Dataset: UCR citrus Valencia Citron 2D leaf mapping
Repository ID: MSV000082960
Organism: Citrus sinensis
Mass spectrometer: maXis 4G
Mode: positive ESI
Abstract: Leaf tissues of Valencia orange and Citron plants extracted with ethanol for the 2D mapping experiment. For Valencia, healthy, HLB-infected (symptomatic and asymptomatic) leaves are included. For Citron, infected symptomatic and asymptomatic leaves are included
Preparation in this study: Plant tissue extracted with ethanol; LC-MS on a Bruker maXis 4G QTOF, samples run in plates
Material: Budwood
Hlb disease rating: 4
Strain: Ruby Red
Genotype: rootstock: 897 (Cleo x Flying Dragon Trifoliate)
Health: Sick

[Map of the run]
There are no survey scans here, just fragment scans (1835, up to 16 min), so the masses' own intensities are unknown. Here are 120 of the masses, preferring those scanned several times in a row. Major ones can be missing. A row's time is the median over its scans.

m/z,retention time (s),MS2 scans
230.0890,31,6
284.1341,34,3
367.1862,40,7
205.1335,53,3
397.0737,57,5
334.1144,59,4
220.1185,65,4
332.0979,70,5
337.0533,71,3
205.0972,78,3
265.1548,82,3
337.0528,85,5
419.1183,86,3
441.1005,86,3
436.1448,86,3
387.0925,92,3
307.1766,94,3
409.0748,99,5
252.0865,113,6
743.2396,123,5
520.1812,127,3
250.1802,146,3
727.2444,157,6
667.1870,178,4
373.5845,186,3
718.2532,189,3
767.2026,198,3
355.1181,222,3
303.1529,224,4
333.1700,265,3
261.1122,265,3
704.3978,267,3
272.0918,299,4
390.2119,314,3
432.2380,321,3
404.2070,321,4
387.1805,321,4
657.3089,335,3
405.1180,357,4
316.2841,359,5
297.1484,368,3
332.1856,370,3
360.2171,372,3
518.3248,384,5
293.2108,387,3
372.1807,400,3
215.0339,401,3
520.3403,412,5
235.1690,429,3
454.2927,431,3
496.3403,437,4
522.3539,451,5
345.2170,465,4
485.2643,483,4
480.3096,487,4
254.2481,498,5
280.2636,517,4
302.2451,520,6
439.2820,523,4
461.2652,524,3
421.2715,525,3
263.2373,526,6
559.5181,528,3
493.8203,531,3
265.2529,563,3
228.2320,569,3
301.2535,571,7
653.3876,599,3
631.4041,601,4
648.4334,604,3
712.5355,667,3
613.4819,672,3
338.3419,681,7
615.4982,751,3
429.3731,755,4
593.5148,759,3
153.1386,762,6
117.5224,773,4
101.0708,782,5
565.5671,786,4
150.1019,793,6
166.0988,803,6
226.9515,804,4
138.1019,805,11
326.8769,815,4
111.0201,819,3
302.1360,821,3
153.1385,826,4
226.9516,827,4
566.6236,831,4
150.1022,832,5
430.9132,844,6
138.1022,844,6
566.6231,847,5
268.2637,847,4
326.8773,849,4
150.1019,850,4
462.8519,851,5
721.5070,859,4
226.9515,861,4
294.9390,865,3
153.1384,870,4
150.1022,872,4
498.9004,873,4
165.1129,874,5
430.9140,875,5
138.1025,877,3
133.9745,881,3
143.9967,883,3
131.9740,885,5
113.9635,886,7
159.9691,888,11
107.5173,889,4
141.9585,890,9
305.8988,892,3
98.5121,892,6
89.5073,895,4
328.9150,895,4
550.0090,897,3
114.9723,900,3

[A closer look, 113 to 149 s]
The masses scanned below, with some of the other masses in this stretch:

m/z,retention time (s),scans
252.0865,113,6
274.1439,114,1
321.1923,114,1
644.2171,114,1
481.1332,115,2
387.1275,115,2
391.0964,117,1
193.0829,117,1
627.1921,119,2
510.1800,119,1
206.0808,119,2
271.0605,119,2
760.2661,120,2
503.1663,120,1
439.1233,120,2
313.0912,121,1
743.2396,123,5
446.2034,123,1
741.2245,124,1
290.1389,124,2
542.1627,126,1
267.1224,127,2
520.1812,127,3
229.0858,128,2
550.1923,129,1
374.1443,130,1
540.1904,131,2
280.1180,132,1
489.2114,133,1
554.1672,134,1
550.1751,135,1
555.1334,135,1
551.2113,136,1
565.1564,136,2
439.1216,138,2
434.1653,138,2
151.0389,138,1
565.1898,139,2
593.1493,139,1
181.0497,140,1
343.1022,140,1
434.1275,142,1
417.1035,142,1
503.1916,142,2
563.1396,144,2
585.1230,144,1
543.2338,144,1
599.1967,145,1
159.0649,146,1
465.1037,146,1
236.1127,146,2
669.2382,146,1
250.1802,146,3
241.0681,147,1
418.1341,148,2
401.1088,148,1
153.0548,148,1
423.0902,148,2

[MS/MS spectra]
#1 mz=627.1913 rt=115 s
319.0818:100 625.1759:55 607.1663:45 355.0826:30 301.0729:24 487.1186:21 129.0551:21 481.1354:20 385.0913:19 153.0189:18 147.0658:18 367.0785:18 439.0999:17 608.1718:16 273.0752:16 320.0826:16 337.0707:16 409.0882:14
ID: Fragments: 481.1354 C22H25O12+, 385.0913 C20H17O8+, 319.0818 C16H15O7+, 153.0189 C7H5O4+, 147.0658 C6H11O4+, 129.0551 C6H9O3+. C28H35O16+; most likely C28H34O16 as [M+H]+. No structure assigned.

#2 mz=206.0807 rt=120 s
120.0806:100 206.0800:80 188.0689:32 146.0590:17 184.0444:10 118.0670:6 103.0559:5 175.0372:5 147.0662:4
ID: Mass differences fit H2O to 188.0689, C2H4O2 to 146.0590, C3H2O3 to 120.0806. Tentatively 3-(2,3-dihydroindol-1-yl)-3-oxopropanoic acid, O=C(O)CC(=O)N1CCc2ccccc21 (C11H11NO3, [M+H]+). A better scan would help confirm this.
Ranked candidates for C11H11NO3 [M+H]+:
  3-(2,3-dihydroindol-1-yl)-3-oxopropanoic acid, O=C(O)CC(=O)N1CCc2ccccc21, p=0.55
  not listed, p=0.45

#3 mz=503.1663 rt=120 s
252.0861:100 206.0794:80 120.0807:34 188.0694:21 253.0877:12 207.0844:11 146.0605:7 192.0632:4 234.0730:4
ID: C24H27N2O10+; most likely C12H13NO5 as [2M+H]+. No structure assigned. Another ion of the same compound would help confirm this.

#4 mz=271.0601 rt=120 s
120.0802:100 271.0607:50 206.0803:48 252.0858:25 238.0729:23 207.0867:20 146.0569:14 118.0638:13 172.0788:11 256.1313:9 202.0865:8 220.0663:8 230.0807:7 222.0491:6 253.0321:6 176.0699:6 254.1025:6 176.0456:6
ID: By mass alone: 120.0802 C8H10N+. No confident formula. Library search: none.

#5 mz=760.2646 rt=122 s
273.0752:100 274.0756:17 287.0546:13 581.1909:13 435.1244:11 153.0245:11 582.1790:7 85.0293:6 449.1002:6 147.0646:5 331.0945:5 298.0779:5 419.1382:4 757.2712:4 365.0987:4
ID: Fragment formulas: 274.0756 C7H16NO10+, 273.0752 C15H13O5+. C33H46NO19+; most likely C33H42O19 as [M+NH4]+. No structure assigned.
Ranked candidates for C33H42O19 [M+NH4]+:
  CC1OC(OCC2OC(Oc3cc(O)c4c(c3)OC(c3ccc(OC5OC(CO)C(O)C(O)C5O)cc3)CC4=O)C(O)C(O)C2O)C(O)C(O)C1O, p=0.07
  CC1OC(OC2C(Oc3cc(O)c4c(c3)OC(c3ccc(OC5OC(CO)C(O)C(O)C5O)cc3)CC4=O)OC(CO)C(O)C2O)C(O)C(O)C1O, p=0.06
  CC1OC(OC2C(Oc3cc(O)c4c(c3)OC(c3ccc(O)cc3)CC4=O)OC(CO)C(O)C2O)C(O)C(O)C1OC1OC(CO)C(O)C(O)C1O, p=0.05
  CC1OC(OC2C(Oc3cc(O)c4c(c3)OC(c3ccc(O)cc3)CC4=O)OC(CO)C(O)C2O)C(OC2OC(CO)C(O)C(O)C2O)C(O)C1O, p=0.04
  not listed, p=0.78

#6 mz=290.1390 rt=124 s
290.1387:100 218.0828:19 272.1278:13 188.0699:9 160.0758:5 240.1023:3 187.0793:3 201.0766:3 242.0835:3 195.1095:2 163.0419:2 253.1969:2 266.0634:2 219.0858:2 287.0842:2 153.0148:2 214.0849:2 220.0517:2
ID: Mass differences fit H2O to 272.1278. Fragment formulas: 272.1278 C16H18NO3+, 188.0699 C11H10NO2+. C16H20NO4+; most likely C16H19NO4 as [M+H]+. No structure assigned.

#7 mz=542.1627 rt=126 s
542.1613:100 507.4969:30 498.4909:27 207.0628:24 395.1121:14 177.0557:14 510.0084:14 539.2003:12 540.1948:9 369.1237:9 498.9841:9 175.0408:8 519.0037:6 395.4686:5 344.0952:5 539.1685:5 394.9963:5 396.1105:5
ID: Ion formula C25H29NNaO11+; adduct and structure open. Another ion of the same compound would help confirm this.

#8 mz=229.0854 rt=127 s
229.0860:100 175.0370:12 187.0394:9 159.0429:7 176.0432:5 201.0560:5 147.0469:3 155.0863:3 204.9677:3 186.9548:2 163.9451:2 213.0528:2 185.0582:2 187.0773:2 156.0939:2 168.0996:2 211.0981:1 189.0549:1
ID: Mass differences fit C3H6 to 187.0394. Assigned ions: 187.0394 C11H7O3+, 155.0863 C12H11+. Ion formula C14H13O3+; adduct and structure open.

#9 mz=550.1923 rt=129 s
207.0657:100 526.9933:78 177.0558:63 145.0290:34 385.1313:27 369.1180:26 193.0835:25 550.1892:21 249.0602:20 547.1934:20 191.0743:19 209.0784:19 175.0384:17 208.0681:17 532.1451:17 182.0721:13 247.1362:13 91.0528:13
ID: Fragments: 369.1180 C17H21O9+, 249.0602 C9H13O8+, 207.0657 C11H11O4+, 175.0384 C10H7O3+, 145.0290 C9H5O2+. Best ion formula, uncertain: C26H32NO12+.

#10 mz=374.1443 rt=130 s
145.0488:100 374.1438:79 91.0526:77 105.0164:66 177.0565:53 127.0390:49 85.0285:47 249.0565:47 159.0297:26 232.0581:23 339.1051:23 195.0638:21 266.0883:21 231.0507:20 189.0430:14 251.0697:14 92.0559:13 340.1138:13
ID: Assigned product ions: 231.0507 C9H11O7+, 145.0488 C6H9O4+, 127.0390 C6H7O3+, 85.0285 C4H5O2+. Best ion formula, uncertain: C16H24NO9+.

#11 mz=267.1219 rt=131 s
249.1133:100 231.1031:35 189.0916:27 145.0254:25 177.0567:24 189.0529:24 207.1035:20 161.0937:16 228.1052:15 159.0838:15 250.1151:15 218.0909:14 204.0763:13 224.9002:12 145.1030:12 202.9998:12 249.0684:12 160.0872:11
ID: Ion formula C14H19O5+; adduct and structure open. A better scan would help confirm this.

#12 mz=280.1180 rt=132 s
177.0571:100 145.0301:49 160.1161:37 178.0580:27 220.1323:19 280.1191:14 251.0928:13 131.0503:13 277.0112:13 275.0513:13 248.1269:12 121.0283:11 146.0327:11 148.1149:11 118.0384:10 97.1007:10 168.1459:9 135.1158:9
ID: Peaks explained: 121.0283 C7H5O2+, 97.1007 C7H13+. Best ion formula, uncertain: C14H18NO5+.

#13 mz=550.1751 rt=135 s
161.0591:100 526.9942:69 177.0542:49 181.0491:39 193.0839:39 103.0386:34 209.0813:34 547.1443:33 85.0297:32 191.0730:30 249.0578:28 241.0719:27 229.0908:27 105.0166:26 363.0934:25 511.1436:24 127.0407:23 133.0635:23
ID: By mass alone: 103.0386 C4H7O3+. No confident formula. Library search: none.

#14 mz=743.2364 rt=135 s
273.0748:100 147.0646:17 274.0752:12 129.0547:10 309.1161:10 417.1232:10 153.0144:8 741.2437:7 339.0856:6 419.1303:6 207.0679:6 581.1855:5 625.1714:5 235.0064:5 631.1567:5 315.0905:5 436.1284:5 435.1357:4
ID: This mass peaks at the same time as that of scan 5, and the two masses fit one molecule, C33H42O19, as [M+NH4]+ there and [M+H]+ here. That would make the ion C33H43O19+.

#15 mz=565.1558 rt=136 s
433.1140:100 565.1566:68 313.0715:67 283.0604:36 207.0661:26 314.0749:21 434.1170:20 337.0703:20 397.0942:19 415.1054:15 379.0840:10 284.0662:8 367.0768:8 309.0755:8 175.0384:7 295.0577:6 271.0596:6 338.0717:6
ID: Mass differences fit C5H8O4 to 433.1140. Fragment formulas: 433.1140 C21H21O10+, 337.0703 C19H13O6+, 313.0715 C17H13O6+, 283.0604 C16H11O5+. C26H29O14+; most likely C26H28O14 as [M+H]+. No structure assigned.
Ranked candidates for C26H28O14 [M+H]+:
  O=c1cc(-c2ccc(O)cc2)oc2c(C3OC(CO)C(O)C(O)C3OC3OCC(O)C(O)C3O)c(O)cc(O)c12, p=0.06
  O=c1cc(-c2ccc(O)cc2)oc2c(C3OC(CO)C(O)C(O)C3OC3OC(CO)C(O)C3O)c(O)cc(O)c12, p=0.04
  not listed, p=0.90

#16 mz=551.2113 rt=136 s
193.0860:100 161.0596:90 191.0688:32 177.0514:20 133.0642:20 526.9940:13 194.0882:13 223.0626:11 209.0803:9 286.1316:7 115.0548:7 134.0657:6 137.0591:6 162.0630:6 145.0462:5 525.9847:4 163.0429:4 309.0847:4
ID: Ion formula C27H35O12+; adduct and structure open. A better scan would help confirm this.
Ranked candidates:
  Guaiacylglycerol beta-sinapyl ether 7-O-glucoside, COc1cc(C(OC2OC(CO)C(O)C(O)C2O)C(CO)Oc2c(OC)cc(C=CCO)cc2OC)ccc1O as [M+H-H2O]+, p=0.04
  Citrusin B, COc1cc(C(O)C(CO)Oc2c(OC)cc(C=CCO)cc2OC)ccc1OC1OC(CO)C(O)C(O)C1O as [M+H-H2O]+, p=0.03
  COc1cc(C2Oc3cc(C=CCOC4OC(C)C(O)C(O)C4O)cc(OC)c3OC2CO)cc(OC)c1O as [M+H]+ (in silico), p=0.03
  not listed, p=0.90

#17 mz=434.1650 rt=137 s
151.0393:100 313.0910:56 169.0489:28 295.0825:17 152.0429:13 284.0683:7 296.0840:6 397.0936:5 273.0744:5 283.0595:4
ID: Assigned product ions: 313.0910 C14H17O8+, 169.0489 C8H9O4+, 151.0393 C8H7O3+. C18H28NO11+; most likely C18H24O11 as [M+NH4]+. No structure assigned.
Ranked candidates for C18H24O11 [M+NH4]+:
  COc1cc(C(=O)OCC2OC(OC(C)(C)C(=O)O)C(O)C(O)C2O)ccc1O (in silico), p=0.21
  not listed, p=0.79

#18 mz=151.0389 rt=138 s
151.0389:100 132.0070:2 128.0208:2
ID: Best ion formula, uncertain: C8H7O3+. A better scan would help confirm this.

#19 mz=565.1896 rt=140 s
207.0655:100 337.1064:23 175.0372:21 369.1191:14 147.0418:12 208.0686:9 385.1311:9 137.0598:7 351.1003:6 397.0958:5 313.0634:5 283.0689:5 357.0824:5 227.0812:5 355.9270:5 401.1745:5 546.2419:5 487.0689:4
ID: Best ion formula, uncertain: C27H33O13+. This spectrum alone may not be enough to confirm it.

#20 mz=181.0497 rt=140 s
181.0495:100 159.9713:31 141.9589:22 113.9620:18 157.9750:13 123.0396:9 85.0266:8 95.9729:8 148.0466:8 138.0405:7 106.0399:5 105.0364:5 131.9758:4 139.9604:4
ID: Best ion formula, uncertain: C9H9O4+. May be an in-source fragment.

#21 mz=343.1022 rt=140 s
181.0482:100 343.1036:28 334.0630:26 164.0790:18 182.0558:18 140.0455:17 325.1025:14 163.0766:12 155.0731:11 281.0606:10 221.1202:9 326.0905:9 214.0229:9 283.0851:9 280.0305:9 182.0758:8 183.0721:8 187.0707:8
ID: Mass differences fit C6H10O5 to 181.0482. Best ion formula, uncertain: C15H19O9+.

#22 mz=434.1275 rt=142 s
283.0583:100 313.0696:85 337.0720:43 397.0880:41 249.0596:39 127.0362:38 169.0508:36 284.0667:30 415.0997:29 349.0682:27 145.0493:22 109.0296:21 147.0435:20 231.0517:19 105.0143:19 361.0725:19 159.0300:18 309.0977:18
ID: Best ion formula, uncertain: C17H24NO12+. A better scan would help confirm this.

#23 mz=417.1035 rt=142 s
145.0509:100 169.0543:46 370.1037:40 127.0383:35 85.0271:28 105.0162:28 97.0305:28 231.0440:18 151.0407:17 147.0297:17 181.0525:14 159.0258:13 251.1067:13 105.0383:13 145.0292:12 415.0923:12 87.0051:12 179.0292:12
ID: Ion formula C17H21O12+; adduct and structure open. A better scan would help confirm this.

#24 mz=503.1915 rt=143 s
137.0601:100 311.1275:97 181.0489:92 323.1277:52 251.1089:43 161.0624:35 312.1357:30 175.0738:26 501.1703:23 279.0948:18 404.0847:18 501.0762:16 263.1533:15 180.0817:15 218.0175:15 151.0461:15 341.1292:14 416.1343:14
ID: Mass differences fit C6H12O6 to 323.1277. Best ion formula, uncertain: C26H31O10+. A better scan would help confirm this.

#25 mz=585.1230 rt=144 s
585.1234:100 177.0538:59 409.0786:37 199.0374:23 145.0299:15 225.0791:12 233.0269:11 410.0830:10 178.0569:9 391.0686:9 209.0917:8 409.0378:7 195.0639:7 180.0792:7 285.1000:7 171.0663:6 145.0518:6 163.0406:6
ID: Best ion formula, uncertain: C26H26NaO14+. A better scan would help confirm this.

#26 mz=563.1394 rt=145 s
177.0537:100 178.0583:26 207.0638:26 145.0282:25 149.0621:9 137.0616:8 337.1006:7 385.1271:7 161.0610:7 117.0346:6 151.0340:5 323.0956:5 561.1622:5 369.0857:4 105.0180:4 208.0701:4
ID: C26H27O14+; most likely C26H26O14 as [M+H]+. No structure assigned. A better scan would help confirm this.
Ranked candidates for C26H26O14 [M+H]+:
  COc1cc(C=CC(=O)C(O)(C(=O)O)C(O)(C(=O)O)C(=O)C=Cc2cc(OC)c(O)c(OC)c2)cc(OC)c1O, p=0.08
  COc1cc(C=CC(=O)OC(C(=O)O)C(OC(=O)C=Cc2cc(OC)c(O)c(OC)c2)C(=O)O)cc(OC)c1O (in silico), p=0.07
  not listed, p=0.85

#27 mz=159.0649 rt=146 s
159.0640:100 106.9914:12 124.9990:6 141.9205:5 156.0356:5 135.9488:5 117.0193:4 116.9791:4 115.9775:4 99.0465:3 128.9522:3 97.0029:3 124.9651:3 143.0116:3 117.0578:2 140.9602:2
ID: Best ion formula, uncertain: C7H11O4+. A better scan would help confirm this.

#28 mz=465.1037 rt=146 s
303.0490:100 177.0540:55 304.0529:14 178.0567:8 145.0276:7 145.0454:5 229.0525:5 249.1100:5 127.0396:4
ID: Peaks explained: 303.0490 C15H11O7+, 177.0540 C10H9O3+, 145.0276 C9H5O2+, 127.0396 C6H7O3+. Ion formula C21H21O12+; adduct and structure open.

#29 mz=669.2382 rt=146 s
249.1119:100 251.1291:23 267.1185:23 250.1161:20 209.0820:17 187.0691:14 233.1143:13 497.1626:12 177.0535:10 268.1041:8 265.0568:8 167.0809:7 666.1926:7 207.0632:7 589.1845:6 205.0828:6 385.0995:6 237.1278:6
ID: Best ion formula, uncertain: C31H41O16+. A better scan would help confirm this.

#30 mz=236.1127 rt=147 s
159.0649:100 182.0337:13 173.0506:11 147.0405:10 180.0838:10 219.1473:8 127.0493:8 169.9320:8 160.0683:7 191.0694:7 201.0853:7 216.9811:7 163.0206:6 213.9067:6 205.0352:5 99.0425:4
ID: Best ion formula, uncertain: C9H18NO6+.
Ranked candidates for C9H14O6 [M+NH4]+:
  triacetin, CC(=O)OCC(COC(C)=O)OC(C)=O, p=0.39
  dimethyl 3-acetyloxypentanedioate, COC(=O)CC(CC(=O)OC)OC(C)=O, p=0.03
  not listed, p=0.58

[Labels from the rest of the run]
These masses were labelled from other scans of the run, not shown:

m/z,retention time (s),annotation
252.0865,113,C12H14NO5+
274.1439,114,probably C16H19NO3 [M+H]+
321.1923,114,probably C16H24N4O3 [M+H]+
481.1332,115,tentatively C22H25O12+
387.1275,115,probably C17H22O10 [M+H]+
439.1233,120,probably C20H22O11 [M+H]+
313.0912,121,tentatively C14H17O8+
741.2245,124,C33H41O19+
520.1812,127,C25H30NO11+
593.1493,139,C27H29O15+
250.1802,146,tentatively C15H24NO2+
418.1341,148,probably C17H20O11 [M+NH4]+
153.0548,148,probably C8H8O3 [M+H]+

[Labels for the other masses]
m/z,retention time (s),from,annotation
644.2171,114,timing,probably [M+NH4]+ of the molecule that gives 627.1921 (C28H34O16)
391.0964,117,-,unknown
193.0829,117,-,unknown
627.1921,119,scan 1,probably C28H34O16 [M+H]+
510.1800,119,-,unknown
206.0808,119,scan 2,"tentatively 3-(2,3-dihydroindol-1-yl)-3-oxopropanoic acid, C11H11NO3 [M+H]+"
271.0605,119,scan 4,unknown
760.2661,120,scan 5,probably C33H42O19 [M+NH4]+
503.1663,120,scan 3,probably C12H13NO5 [2M+H]+
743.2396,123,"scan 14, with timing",probably [M+H]+ of the molecule that gives 760.2661 (C33H42O19)
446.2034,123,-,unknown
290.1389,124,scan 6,probably C16H19NO4 [M+H]+
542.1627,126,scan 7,probably C25H29NNaO11+
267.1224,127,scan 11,probably C14H19O5+
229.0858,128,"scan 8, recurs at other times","probably C14H13O3+ (perhaps background, or a peak's tail)"
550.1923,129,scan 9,tentatively C26H32NO12+
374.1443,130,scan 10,tentatively C16H24NO9+
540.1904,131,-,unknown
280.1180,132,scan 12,tentatively C14H18NO5+
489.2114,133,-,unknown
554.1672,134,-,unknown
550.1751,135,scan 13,unknown
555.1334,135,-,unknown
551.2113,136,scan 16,probably C27H35O12+
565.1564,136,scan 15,probably C26H28O14 [M+H]+
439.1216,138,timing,probably [M+Na]+ of the molecule that gives 434.1653 (C18H24O11)
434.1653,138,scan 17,probably C18H24O11 [M+NH4]+
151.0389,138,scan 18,tentatively C8H7O3+
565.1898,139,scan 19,tentatively C27H33O13+
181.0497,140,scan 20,tentatively C9H9O4+
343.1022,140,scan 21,tentatively C15H19O9+
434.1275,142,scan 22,tentatively C17H24NO12+
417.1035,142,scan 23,probably C17H21O12+
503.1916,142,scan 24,tentatively C26H31O10+
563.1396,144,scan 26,probably C26H26O14 [M+H]+
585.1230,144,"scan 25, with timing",probably [M+Na]+ of the molecule that gives 563.1396 (C26H26O14)
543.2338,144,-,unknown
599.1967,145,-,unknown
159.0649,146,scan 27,tentatively C7H11O4+
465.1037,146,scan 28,C21H21O12+
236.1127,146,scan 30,tentatively C9H18NO6+
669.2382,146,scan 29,tentatively C31H41O16+
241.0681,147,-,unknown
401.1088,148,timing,probably [M+H]+ of the molecule that gives 418.1341 (C17H20O11)
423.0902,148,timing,probably [M+Na]+ of the molecule that gives 418.1341 (C17H20O11)

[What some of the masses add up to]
- At 119 s, 2 masses probably come from one molecule, C28H34O16: 627.1921 [M+H]+ and 644.2171 [M+NH4]+.
- At 120 s, 2 masses probably come from one molecule, C33H42O19: 760.2661 [M+NH4]+ and 743.2396 [M+H]+.
- At 138 s, 2 masses probably come from one molecule, C18H24O11: 434.1653 [M+NH4]+ and 439.1216 [M+Na]+.
- At 144 s, 2 masses probably come from one molecule, C26H26O14: 563.1396 [M+H]+ and 585.1230 [M+Na]+.
- At 148 s, 3 masses probably come from one molecule, C17H20O11: 418.1341 [M+NH4]+, 401.1088 [M+H]+ and 423.0902 [M+Na]+.